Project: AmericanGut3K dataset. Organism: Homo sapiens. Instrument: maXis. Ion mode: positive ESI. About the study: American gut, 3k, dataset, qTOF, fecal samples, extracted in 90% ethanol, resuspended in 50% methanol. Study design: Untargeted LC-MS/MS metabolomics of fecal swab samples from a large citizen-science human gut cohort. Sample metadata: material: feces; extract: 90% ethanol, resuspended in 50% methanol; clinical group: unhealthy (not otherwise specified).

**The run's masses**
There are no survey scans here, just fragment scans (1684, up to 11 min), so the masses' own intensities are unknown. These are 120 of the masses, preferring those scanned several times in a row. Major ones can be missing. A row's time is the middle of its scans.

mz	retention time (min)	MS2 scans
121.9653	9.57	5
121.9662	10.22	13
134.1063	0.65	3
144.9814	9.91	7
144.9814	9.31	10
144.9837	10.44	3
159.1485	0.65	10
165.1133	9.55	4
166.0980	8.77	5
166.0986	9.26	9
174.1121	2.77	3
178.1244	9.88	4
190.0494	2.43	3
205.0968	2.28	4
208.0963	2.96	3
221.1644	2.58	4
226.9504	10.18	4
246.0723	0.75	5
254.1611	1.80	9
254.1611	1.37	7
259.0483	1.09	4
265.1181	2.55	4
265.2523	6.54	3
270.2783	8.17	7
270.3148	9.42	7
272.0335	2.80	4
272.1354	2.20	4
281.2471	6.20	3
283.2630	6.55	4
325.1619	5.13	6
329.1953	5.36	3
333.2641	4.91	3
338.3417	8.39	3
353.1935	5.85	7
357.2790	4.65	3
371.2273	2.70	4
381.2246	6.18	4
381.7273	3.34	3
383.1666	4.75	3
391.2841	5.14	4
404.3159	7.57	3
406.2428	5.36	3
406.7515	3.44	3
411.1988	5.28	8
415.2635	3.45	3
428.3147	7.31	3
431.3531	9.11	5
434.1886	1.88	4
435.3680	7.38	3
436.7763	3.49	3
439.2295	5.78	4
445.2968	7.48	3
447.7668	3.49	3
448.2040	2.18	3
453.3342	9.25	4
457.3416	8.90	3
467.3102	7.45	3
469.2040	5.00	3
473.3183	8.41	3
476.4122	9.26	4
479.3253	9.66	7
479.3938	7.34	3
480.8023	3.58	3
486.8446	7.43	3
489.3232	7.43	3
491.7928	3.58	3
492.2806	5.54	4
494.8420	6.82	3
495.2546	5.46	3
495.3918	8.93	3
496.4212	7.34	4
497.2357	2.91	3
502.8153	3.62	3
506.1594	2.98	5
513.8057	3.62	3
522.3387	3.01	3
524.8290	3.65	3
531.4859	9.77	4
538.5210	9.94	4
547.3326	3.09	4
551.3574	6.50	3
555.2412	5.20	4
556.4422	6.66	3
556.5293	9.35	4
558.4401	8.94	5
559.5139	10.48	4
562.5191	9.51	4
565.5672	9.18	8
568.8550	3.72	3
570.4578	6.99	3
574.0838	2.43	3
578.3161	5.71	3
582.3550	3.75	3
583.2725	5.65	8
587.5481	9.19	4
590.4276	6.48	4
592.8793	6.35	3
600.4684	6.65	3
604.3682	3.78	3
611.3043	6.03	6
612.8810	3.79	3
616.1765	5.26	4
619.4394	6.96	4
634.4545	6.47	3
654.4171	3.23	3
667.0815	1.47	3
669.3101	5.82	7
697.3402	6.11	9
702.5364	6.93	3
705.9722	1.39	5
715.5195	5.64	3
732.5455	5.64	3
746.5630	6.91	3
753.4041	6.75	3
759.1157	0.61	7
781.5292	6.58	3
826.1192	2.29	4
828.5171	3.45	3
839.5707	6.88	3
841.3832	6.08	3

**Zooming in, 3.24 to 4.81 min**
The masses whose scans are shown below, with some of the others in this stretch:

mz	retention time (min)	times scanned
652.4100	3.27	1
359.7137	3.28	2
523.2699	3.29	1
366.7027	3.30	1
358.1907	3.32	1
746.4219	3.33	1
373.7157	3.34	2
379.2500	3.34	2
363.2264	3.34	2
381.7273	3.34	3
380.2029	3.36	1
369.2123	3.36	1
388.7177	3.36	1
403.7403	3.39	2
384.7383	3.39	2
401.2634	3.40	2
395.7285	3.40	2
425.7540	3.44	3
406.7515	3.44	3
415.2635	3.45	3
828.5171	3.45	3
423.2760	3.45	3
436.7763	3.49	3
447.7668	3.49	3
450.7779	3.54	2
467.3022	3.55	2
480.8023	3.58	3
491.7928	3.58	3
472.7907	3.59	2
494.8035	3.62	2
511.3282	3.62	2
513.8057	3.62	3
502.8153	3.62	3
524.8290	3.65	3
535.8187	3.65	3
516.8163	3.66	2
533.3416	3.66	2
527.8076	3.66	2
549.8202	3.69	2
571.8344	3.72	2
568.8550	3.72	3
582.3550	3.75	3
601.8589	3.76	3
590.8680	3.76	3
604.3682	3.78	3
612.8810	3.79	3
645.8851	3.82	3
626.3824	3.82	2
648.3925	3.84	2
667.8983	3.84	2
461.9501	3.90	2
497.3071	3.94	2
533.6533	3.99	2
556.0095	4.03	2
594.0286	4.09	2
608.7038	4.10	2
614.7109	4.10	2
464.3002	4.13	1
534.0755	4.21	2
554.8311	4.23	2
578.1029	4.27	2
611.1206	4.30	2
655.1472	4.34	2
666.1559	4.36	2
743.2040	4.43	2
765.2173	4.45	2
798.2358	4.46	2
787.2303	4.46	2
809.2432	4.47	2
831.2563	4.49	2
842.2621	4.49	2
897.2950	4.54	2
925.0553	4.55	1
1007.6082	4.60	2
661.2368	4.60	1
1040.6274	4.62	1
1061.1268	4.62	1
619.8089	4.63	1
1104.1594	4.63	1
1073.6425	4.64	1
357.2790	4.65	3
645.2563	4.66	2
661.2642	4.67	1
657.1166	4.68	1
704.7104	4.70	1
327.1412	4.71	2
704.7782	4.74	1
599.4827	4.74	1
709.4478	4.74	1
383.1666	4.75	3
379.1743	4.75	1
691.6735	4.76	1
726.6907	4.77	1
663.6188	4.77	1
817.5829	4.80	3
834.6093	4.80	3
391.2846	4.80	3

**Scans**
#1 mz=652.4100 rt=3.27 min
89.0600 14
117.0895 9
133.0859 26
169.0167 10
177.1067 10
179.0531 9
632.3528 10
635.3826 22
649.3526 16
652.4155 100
Losses from the precursor: NH3 to 635.3826. By mass alone: 89.0600 C4H9O2+. Formula: undetermined. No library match.

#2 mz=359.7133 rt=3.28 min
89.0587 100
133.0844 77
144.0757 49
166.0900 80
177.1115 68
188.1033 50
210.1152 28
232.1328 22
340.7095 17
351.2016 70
By mass alone: 144.0757 C5H10N3O2+, 89.0587 C4H9O2+. Formula: undetermined. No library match.

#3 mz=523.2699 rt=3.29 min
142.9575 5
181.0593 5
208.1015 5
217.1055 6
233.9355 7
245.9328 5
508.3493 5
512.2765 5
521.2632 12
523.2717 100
Formula: undetermined. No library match.

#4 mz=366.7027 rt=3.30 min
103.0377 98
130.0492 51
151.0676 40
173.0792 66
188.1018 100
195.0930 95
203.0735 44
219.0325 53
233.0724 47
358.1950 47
By mass alone: 130.0492 C5H8NO3+, 103.0377 C4H7O3+. Formula: undetermined. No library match.

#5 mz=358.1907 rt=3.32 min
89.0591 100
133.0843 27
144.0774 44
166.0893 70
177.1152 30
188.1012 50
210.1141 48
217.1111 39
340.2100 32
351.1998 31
Ion formula probably C20H25FN3O2+. May be an in-source fragment.

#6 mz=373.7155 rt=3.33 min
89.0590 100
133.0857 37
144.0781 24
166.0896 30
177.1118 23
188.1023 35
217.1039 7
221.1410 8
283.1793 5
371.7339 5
By mass alone: 89.0590 C4H9O2+. Formula: undetermined. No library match.

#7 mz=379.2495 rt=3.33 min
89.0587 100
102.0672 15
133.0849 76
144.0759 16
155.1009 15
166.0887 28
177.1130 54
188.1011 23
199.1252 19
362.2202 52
Ion formula probably C22H35O5+. A better scan would help confirm this.

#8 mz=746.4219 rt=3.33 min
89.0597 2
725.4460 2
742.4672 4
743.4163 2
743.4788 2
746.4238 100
Ion formula probably C32H66NaO17+. What was isolated is the M+1 isotope of that ion.

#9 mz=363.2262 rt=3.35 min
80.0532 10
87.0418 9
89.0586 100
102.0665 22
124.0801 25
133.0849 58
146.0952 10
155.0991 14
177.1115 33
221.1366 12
By mass alone: 146.0952 C10H12N+, 89.0586 C4H9O2+. Ranked ion formulas (unconfirmed): C20H31N2O4+, score 0.16. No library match.

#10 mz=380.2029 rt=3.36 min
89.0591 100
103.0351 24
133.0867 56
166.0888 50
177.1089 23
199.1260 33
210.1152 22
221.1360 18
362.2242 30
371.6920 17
Probably not a sample metabolite as such: magnesium adduct ion, MgC17H30N3O5+. Confidence 0.62.

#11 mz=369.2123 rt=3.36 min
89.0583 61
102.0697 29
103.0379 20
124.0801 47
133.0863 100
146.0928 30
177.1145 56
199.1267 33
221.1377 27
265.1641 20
Probably not a sample metabolite as such: magnesium adduct ion, MgC15H36NO5Cl+. Confidence 0.52.

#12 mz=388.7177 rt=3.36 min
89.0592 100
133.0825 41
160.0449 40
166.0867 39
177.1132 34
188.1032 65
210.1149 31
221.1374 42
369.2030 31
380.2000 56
By mass alone: 166.0867 C9H12NO2+, 89.0592 C4H9O2+. Formula: undetermined. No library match.

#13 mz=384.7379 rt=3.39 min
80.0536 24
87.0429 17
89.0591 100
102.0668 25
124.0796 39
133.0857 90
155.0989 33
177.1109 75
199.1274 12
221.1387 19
By mass alone: 89.0591 C4H9O2+, 87.0429 C4H7O2+. Formula: undetermined. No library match.

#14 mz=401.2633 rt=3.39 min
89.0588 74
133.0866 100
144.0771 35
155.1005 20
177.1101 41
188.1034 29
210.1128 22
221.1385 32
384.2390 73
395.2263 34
Ion formula probably C20H37N2O6+. A better scan would help confirm this.

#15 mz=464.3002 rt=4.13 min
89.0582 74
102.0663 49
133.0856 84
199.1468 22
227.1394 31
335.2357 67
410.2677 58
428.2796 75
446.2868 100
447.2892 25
Ion C26H42NO6+, likely [M+H]+ of C26H41NO6; structure open. Confidence 0.94.
Fragment ions: 199.1468 = C15H19+; 335.2357 = C24H31O+; 410.2677 = C26H36NO3+ (3 H2O lost); 428.2796 = C26H38NO4+ (2 H2O lost); 446.2868 = C26H40NO5+ (H2O lost)
Candidates for C26H41NO6 [M+H]+, with the chance of each: 7-oxo-glycodeoxycholate, CC(CCC(=O)NCC(=O)O)C1CCC2C3C(=O)CC4CC(O)CCC4(C)C3CC(O)C12C, p=44%; none of these, p=56%

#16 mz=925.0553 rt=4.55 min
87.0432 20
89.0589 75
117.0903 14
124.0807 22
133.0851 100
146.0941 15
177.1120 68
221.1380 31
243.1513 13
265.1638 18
By mass alone: 89.0589 C4H9O2+, 87.0432 C4H7O2+. Formula: undetermined. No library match.

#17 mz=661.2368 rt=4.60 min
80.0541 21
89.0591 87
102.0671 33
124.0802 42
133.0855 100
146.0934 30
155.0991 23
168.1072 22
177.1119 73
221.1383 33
By mass alone: 89.0591 C4H9O2+. Formula: undetermined. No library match.

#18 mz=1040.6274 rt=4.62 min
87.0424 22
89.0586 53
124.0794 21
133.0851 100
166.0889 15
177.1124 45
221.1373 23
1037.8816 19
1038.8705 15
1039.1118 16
By mass alone: 89.0586 C4H9O2+. Formula: undetermined. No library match.

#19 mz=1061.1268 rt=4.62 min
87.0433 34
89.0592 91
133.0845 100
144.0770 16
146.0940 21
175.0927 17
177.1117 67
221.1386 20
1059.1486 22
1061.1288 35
By mass alone: 89.0592 C4H9O2+, 87.0433 C4H7O2+. Formula: undetermined. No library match.

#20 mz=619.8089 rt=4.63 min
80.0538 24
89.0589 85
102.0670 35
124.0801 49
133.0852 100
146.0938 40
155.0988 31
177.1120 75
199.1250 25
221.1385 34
By mass alone: 89.0589 C4H9O2+. Formula: undetermined. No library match.

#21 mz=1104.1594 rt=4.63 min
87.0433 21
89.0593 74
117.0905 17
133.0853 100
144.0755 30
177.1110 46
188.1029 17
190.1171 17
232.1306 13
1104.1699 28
By mass alone: 144.0755 C5H10N3O2+, 89.0593 C4H9O2+, 87.0433 C4H7O2+. Formula: undetermined. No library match.

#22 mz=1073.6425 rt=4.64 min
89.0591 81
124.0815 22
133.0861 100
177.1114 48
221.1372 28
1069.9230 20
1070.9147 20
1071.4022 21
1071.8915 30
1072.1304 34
By mass alone: 89.0591 C4H9O2+. Formula: undetermined. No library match.

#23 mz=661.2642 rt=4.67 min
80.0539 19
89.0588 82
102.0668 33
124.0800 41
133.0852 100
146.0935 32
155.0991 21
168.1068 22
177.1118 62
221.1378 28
By mass alone: 89.0588 C4H9O2+. Formula: undetermined. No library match.

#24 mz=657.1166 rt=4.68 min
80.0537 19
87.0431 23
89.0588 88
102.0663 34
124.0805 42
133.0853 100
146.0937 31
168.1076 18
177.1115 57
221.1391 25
By mass alone: 89.0588 C4H9O2+, 87.0431 C4H7O2+. Formula: undetermined. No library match.

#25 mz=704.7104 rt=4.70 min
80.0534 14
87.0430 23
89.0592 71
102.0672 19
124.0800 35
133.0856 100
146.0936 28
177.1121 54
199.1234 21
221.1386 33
By mass alone: 89.0592 C4H9O2+, 87.0430 C4H7O2+. Formula: undetermined. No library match.

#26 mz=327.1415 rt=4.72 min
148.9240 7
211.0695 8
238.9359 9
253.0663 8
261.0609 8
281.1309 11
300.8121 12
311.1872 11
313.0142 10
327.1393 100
Ion formula probably C14H24NaO7+. This ion alone may not settle the call.

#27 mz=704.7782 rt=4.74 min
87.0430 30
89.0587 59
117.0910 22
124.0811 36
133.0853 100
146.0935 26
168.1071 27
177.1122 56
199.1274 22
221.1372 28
By mass alone: 117.0910 C6H13O2+, 89.0587 C4H9O2+, 87.0430 C4H7O2+. Formula: undetermined. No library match.

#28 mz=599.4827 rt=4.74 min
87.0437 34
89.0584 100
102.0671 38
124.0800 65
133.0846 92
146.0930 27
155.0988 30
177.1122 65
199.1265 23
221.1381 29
By mass alone: 89.0584 C4H9O2+, 87.0437 C4H7O2+. Formula: undetermined. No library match.

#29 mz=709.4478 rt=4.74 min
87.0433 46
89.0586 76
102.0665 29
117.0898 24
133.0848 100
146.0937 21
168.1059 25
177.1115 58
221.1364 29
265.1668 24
By mass alone: 89.0586 C4H9O2+, 87.0433 C4H7O2+. Formula: undetermined. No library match.

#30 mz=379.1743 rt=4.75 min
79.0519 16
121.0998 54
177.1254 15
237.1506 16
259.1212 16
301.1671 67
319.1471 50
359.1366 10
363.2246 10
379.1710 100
The ion is C20H27O7+. A better scan would help confirm this.

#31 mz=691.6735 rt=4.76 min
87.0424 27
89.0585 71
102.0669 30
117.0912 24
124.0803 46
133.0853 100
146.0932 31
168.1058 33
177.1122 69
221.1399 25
By mass alone: 117.0912 C6H13O2+, 89.0585 C4H9O2+. Formula: undetermined. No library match.

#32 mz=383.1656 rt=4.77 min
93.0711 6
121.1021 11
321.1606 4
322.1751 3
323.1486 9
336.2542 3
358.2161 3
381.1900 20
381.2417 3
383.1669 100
Ion formula probably C17H28NaO8+. A better scan would help confirm this.

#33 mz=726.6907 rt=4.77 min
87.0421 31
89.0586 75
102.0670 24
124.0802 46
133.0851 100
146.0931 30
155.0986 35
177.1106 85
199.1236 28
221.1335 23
By mass alone: 89.0586 C4H9O2+. Formula: undetermined. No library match.

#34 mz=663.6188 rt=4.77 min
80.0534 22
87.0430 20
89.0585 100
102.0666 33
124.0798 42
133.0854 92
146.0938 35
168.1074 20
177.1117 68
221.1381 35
By mass alone: 89.0585 C4H9O2+, 87.0430 C4H7O2+. Formula: undetermined. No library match.

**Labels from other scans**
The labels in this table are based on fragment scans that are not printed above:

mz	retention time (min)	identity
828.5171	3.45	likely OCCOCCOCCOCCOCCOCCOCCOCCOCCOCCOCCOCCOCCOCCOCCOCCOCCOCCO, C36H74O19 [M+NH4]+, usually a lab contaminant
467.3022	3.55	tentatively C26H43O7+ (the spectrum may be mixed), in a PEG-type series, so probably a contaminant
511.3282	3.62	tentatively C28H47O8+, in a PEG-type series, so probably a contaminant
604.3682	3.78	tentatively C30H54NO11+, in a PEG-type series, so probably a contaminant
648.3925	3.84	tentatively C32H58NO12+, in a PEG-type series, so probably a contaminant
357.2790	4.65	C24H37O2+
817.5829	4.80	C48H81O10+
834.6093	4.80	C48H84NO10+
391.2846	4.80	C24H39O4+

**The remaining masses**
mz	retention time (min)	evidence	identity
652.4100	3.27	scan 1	unlabelled
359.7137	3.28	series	probably an ethoxylated polymer, one of a series with steps of C2H4O
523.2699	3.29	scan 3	unlabelled
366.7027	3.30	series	probably an ethoxylated polymer, one of a series with steps of C2H4O
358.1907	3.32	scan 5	tentatively C20H25FN3O2+
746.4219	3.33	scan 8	perhaps an isotope peak of C32H66NaO17+
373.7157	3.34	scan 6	unlabelled
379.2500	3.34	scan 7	tentatively C22H35O5+, in a PEG-type series, so probably a contaminant
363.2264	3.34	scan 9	unlabelled
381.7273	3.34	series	probably an ethoxylated polymer, one of a series with steps of C2H4O
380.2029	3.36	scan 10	probably a magnesium adduct ion
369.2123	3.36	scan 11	probably a magnesium adduct ion
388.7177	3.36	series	probably an ethoxylated polymer, one of a series with steps of C2H4O
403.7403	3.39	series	probably an ethoxylated polymer, one of a series with steps of C2H4O
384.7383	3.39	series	probably an ethoxylated polymer, one of a series with steps of C2H4O
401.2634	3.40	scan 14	tentatively C20H37N2O6+
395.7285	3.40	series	probably an ethoxylated polymer, one of a series with steps of C2H4O
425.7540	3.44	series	probably an ethoxylated polymer, one of a series with steps of C2H4O
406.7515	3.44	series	probably an ethoxylated polymer, one of a series with steps of C2H4O
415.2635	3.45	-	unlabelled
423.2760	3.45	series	probably an ethoxylated polymer, one of a series with steps of C2H4O
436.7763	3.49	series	probably an ethoxylated polymer, one of a series with steps of C2H4O
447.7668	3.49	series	probably an ethoxylated polymer, one of a series with steps of C2H4O
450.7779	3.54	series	probably an ethoxylated polymer, one of a series with steps of C2H4O
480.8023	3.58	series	probably an ethoxylated polymer, one of a series with steps of C2H4O
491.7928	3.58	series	probably an ethoxylated polymer, one of a series with steps of C2H4O
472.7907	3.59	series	probably an ethoxylated polymer, one of a series with steps of C2H4O
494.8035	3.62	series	probably an ethoxylated polymer, one of a series with steps of C2H4O
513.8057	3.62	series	probably an ethoxylated polymer, one of a series with steps of C2H4O
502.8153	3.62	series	probably an ethoxylated polymer, one of a series with steps of C2H4O
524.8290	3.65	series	probably an ethoxylated polymer, one of a series with steps of C2H4O
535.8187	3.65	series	probably an ethoxylated polymer, one of a series with steps of C2H4O
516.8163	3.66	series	probably an ethoxylated polymer, one of a series with steps of C2H4O
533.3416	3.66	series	probably an ethoxylated polymer, one of a series with steps of C2H4O
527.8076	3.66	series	probably an ethoxylated polymer, one of a series with steps of C2H4O
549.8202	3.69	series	probably an ethoxylated polymer, one of a series with steps of C2H4O
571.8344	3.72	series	probably an ethoxylated polymer, one of a series with steps of C2H4O
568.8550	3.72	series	probably an ethoxylated polymer, one of a series with steps of C2H4O
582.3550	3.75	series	probably an ethoxylated polymer, one of a series with steps of C2H4O
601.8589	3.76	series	probably an ethoxylated polymer, one of a series with steps of C2H4O
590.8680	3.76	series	probably an ethoxylated polymer, one of a series with steps of C2H4O
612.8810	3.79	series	probably an ethoxylated polymer, one of a series with steps of C2H4O
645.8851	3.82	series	probably an ethoxylated polymer, one of a series with steps of C2H4O
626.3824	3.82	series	probably an ethoxylated polymer, one of a series with steps of C2H4O
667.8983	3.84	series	probably an ethoxylated polymer, one of a series with steps of C2H4O
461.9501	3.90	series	probably an ethoxylated polymer, one of a series with steps of C2H4O
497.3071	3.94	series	probably an ethoxylated polymer, one of a series with steps of C2H4O
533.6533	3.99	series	probably an ethoxylated polymer, one of a series with steps of C2H4O
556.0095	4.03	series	probably an ethoxylated polymer, one of a series with steps of C2H4O
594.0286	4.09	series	probably an ethoxylated polymer, one of a series with steps of C2H4O
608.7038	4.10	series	probably an ethoxylated polymer, one of a series with steps of C2H4O
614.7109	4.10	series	probably an ethoxylated polymer, one of a series with steps of C2H4O
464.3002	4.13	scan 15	probably C26H41NO6 [M+H]+
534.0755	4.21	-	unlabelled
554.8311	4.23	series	probably an ethoxylated polymer, one of a series with steps of C2H4O
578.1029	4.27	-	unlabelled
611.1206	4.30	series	probably an ethoxylated polymer, one of a series with steps of C2H4O
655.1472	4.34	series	probably an ethoxylated polymer, one of a series with steps of C2H4O
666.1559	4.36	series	probably an ethoxylated polymer, one of a series with steps of C2H4O
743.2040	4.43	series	probably an ethoxylated polymer, one of a series with steps of C2H4O
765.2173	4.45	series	probably an ethoxylated polymer, one of a series with steps of C2H4O
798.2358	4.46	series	probably an ethoxylated polymer, one of a series with steps of C2H4O
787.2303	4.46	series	probably an ethoxylated polymer, one of a series with steps of C2H4O
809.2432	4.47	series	probably an ethoxylated polymer, one of a series with steps of C2H4O
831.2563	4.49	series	probably an ethoxylated polymer, one of a series with steps of C2H4O
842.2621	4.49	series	probably an ethoxylated polymer, one of a series with steps of C2H4O
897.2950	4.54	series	probably an ethoxylated polymer, one of a series with steps of C2H4O
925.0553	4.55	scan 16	unlabelled
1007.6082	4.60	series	probably an ethoxylated polymer, one of a series with steps of C2H4O
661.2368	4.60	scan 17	unlabelled
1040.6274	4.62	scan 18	unlabelled
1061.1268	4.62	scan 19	unlabelled
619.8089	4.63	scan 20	unlabelled
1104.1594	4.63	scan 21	unlabelled
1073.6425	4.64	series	probably an ethoxylated polymer, one of a series with steps of C2H4O
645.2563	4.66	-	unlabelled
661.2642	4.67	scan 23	unlabelled
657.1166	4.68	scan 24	unlabelled
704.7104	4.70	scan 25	unlabelled
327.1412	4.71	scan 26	tentatively C14H24NaO7+
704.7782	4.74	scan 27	unlabelled
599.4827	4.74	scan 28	unlabelled
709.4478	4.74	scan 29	unlabelled
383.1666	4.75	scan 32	tentatively C17H28NaO8+
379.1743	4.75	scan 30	probably C20H27O7+
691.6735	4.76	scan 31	unlabelled
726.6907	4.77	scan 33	unlabelled
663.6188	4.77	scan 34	unlabelled